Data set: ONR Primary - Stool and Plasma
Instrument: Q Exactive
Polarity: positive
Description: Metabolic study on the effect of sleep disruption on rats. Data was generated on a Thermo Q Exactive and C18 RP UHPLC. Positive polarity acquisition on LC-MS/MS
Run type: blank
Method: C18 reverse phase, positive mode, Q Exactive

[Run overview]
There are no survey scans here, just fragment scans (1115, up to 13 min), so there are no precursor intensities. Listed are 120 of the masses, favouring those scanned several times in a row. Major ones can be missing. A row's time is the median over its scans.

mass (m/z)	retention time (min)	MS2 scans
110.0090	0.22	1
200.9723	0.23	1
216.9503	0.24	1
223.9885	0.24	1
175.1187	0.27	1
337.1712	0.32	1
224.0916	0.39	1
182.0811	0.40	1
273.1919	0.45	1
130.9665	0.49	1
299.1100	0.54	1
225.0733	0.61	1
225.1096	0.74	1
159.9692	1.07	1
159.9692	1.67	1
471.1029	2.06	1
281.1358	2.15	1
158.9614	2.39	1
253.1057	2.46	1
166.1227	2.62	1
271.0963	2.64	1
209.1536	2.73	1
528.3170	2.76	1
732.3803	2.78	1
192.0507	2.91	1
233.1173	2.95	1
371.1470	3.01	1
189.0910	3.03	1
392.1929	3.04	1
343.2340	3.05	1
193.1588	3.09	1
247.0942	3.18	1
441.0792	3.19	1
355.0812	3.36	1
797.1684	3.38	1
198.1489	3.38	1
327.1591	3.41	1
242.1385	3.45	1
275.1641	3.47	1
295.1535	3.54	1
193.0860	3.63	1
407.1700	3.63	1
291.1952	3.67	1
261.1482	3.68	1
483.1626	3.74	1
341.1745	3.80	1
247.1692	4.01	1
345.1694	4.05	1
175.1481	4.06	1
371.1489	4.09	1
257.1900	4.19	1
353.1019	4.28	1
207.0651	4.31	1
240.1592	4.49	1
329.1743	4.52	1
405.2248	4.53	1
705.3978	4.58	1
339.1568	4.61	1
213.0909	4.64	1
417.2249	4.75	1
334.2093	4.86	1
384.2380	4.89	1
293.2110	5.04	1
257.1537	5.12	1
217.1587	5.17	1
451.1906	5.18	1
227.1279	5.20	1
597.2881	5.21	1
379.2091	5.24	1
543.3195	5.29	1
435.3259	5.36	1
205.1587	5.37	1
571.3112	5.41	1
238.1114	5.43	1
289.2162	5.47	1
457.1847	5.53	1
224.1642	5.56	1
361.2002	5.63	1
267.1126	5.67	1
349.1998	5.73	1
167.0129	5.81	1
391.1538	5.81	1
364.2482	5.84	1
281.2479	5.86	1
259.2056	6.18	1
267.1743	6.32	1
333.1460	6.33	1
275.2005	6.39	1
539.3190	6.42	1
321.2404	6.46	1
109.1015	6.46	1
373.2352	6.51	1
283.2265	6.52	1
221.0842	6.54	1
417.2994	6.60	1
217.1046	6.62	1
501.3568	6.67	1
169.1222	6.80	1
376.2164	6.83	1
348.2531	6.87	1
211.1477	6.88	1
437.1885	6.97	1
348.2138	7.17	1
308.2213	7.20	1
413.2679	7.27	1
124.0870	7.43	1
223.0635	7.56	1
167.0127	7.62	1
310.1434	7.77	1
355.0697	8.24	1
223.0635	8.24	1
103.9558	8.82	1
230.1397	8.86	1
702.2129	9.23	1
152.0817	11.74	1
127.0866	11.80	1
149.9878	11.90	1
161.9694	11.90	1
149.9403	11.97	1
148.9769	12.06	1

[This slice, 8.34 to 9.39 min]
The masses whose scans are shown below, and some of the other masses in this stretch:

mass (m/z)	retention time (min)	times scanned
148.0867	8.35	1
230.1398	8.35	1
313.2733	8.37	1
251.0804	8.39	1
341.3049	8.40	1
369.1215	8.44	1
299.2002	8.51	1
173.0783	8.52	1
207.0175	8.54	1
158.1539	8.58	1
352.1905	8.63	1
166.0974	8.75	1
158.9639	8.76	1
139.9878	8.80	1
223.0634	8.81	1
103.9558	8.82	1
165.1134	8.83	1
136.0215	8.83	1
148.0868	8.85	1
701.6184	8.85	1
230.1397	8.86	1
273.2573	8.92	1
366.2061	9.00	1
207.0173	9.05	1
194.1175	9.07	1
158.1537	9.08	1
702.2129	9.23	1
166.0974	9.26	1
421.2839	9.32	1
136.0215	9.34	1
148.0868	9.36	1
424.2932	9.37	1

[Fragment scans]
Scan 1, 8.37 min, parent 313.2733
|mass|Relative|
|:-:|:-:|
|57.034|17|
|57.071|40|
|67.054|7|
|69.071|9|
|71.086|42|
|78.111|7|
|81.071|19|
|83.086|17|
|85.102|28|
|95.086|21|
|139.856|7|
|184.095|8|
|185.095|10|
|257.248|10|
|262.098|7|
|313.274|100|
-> Likely the lipid MG 16:0 (C19H38O4, [M+H-H2O]+). (p = 0.89).
Assigned peaks:
57.034 C3H5O+
57.071 C4H9+
67.054 C5H7+
69.071 C5H9+
71.086 C5H11+
81.071 C6H9+
83.086 C6H11+
85.102 C6H13+
95.086 C7H11+
257.248 C16H33O2+
313.274 C19H37O3+ (precursor)

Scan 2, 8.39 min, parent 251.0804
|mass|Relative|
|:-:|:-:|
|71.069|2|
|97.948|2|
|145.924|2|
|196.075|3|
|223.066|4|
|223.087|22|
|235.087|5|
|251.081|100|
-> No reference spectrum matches. Ranked ion formulas (unconfirmed): C7H15N4O4S+ 0.20. Mass differences fit CO to 223.087.

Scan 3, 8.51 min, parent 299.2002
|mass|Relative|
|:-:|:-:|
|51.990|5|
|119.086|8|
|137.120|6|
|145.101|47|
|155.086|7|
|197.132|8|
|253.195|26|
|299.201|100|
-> Composition C20H27O2+; not identified further. (p = 1.00). Likely class: Prenol lipids.
Assigned peaks:
119.086 C9H11+
145.101 C11H13+
155.086 C12H11+
197.132 C15H17+
253.195 C19H25+
299.201 C20H27O2+ (precursor)

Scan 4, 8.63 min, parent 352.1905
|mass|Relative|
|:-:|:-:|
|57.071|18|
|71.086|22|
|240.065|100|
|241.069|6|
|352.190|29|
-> Composition C22H26NO3+; not identified further. (p = 0.99).
Assigned peaks:
57.071 C4H9+
71.086 C5H11+
240.065 C14H10NO3+
352.190 C22H26NO3+ (precursor)

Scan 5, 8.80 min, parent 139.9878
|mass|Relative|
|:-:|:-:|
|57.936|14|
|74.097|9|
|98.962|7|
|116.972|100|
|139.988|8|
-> Reads as inorganic or metal-containing ion. A better scan would help confirm this. (p = 0.78)

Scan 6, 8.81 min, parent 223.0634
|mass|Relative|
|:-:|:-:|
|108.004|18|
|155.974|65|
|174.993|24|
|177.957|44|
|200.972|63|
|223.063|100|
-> Reads as inorganic or metal-containing ion. A better scan would help confirm this. (p = 0.78)

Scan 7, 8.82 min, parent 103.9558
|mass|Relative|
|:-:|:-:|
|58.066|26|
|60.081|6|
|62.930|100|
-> Reads as inorganic or metal-containing ion. A better scan would help confirm this. (p = 0.74)

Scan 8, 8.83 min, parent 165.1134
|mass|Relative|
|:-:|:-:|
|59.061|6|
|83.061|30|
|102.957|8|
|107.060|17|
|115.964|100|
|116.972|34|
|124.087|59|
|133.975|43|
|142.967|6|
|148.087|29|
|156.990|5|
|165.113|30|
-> Best ion formula, uncertain: C8H13N4+. Some main peaks are unassigned, so the spectrum may be mixed.

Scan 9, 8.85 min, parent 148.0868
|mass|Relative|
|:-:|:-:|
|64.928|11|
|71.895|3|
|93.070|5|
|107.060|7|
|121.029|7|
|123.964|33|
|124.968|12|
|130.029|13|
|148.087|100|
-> Best ion formula, uncertain: C8H10N3+.

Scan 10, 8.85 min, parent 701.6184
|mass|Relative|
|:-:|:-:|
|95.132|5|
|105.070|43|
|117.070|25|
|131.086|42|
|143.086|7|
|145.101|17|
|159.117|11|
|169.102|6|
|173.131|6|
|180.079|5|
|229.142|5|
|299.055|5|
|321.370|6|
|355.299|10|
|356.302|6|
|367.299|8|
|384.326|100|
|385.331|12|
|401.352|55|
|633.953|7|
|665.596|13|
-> [M+H]+ of C44H80N2O4; a weak lead is CCCCCCC(O)CCCCCCCCCCC(=O)NCc1cccc(CNC(=O)CCCCCCCCCCC(O)CCCCCC)c1 or something close to it. (p = 0.52). Likely class: Fatty Acyls.
Assigned peaks:
105.070 C8H9+
117.070 C9H9+
131.086 C10H11+
143.086 C11H11+
145.101 C11H13+
159.117 C12H15+
169.102 C13H13+
355.299 C25H39O+
384.326 C26H42NO+

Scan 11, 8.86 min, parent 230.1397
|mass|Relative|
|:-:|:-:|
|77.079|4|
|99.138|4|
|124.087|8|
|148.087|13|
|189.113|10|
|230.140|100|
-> Composition C12H16N5+; not identified further. A better scan would help confirm this. (p = 0.97).
Assigned peaks:
124.087 C6H10N3+
148.087 C8H10N3+
189.113 C10H13N4+
230.140 C12H16N5+ (precursor)

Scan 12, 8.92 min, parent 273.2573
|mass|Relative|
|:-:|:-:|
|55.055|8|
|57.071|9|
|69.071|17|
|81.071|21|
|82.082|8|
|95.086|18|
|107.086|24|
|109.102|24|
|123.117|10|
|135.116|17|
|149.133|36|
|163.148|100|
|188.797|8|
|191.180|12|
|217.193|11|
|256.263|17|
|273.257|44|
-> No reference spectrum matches. Formula: undetermined. Low-mass fragments fit 149.133 C11H17+, 123.117 C9H15+, 109.102 C8H13+, 107.086 C8H11+, 95.086 C7H11+, 81.071 C6H9+, 69.071 C5H9+.

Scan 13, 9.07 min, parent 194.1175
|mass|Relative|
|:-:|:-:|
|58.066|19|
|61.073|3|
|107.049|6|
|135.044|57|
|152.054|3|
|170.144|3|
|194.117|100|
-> Tentatively (4-carboxyphenyl)methyl-trimethylazanium, C[N+](C)(C)Cc1ccc(C(=O)O)cc1 (C11H16NO2, [M]+). (p = 0.57).
Assigned peaks:
58.066 C3H8N+
107.049 C7H7O+
135.044 C8H7O2+
194.117 C11H16NO2+ (precursor)
Structure candidates for C11H16NO2 [M]+, most likely first:
(4-carboxyphenyl)methyl-trimethylazanium, C[N+](C)(C)Cc1ccc(C(=O)O)cc1 (57%)
(3-carboxyphenyl)methyl-trimethylazanium, C[N+](C)(C)Cc1cccc(C(=O)O)c1 (6%)
none of these (37%)

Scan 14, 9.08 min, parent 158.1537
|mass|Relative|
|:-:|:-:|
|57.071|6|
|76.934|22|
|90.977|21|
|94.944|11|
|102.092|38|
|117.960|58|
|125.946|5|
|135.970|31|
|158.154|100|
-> Ion C9H20NO+, likely [M+H]+ of C9H19NO; structure open. Some main peaks are unassigned, so the spectrum may be mixed.

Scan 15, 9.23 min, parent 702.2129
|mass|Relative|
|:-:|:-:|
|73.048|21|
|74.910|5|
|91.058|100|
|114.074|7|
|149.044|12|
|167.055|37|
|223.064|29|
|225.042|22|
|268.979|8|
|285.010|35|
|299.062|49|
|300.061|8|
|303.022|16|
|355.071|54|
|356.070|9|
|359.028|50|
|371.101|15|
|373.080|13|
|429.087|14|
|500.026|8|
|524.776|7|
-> Reads as siloxane background ion. (p = 0.95)

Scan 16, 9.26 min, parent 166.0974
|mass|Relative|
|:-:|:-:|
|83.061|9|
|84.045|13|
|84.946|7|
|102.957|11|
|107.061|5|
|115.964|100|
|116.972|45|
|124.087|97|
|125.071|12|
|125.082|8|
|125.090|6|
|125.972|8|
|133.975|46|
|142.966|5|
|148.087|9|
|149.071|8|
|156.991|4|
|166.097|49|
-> Composition C8H12N3O+; not identified further. A better scan would help confirm this. Some main peaks are unassigned, so the spectrum may be mixed.

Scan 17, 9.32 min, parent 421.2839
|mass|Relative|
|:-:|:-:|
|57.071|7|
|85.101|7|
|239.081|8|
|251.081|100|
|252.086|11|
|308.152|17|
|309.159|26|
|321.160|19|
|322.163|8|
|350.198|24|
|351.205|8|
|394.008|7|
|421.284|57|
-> Ion C27H37N2O2+, likely [M+H]+ of C27H36N2O2; structure open. (p = 0.99).
Assigned peaks:
57.071 C4H9+
85.101 C6H13+
251.081 C15H11N2O2+
308.152 C19H20N2O2+•
321.160 C20H21N2O2+
350.198 C22H26N2O2+•
421.284 C27H37N2O2+ (precursor)
Structure candidates for C27H36N2O2 [M+H]+, most likely first:
1-(2-ethylhexylamino)-4-(pentylamino)anthracene-9,10-dione, CCCCCNc1ccc(NCC(CC)CCCC)c2c1C(=O)c1ccccc1C2=O (10%)
CCCCCCCCNc1ccc(NCCCCC)c2c1C(=O)c1ccccc1C2=O (in silico) (9%)
CCCCC(CC)CNc1ccc(NCCC(C)C)c2c1C(=O)c1ccccc1C2=O (9%)
none of these (72%)

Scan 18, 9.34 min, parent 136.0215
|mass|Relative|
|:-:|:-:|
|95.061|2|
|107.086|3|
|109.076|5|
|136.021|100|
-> Best ion formula, uncertain: C7H6NS+. A better scan would help confirm this.

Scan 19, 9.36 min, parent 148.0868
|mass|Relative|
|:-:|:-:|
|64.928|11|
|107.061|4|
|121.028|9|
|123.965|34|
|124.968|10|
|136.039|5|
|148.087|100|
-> Ion C8H10N3+, likely [M+H]+ of C8H9N3; structure open.

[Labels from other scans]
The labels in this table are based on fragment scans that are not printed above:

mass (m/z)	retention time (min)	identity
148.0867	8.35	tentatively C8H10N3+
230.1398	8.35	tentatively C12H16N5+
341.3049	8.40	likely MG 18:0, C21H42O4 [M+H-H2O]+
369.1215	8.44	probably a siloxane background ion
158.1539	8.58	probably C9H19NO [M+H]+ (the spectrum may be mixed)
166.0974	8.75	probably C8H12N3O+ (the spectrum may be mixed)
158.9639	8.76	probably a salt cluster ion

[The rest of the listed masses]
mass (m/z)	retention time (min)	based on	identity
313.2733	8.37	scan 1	likely MG 16:0, C19H38O4 [M+H-H2O]+
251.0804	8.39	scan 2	unknown
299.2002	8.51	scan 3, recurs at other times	C20H27O2+ (perhaps background, or a peak's tail)
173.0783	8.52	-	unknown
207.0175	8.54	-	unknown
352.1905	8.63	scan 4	C22H26NO3+
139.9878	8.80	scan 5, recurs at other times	probably an inorganic or metal-containing ion (perhaps background, or a peak's tail)
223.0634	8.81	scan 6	probably an inorganic or metal-containing ion
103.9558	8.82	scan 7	probably an inorganic or metal-containing ion
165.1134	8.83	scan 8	tentatively C8H13N4+ (the spectrum may be mixed)
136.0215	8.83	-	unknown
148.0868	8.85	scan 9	tentatively C8H10N3+
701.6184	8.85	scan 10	tentatively CCCCCCC(O)CCCCCCCCCCC(=O)NCc1cccc(CNC(=O)CCCCCCCCCCC(O)CCCCCC)c1 or an isomer, C44H80N2O4 [M+H]+, usually a lab contaminant
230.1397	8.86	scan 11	probably C12H16N5+
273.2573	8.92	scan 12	unknown
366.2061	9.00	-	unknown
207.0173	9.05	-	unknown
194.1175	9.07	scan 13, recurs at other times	tentatively (4-carboxyphenyl)methyl-trimethylazanium, C11H16NO2 [M]+, usually a lab contaminant (perhaps background, or a peak's tail)
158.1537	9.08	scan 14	probably C9H19NO [M+H]+ (the spectrum may be mixed)
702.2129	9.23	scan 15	probably a siloxane background ion
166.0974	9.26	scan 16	probably C8H12N3O+ (the spectrum may be mixed)
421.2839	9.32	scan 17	probably C27H36N2O2 [M+H]+
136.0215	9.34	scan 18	tentatively C7H6NS+
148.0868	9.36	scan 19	probably C8H9N3 [M+H]+
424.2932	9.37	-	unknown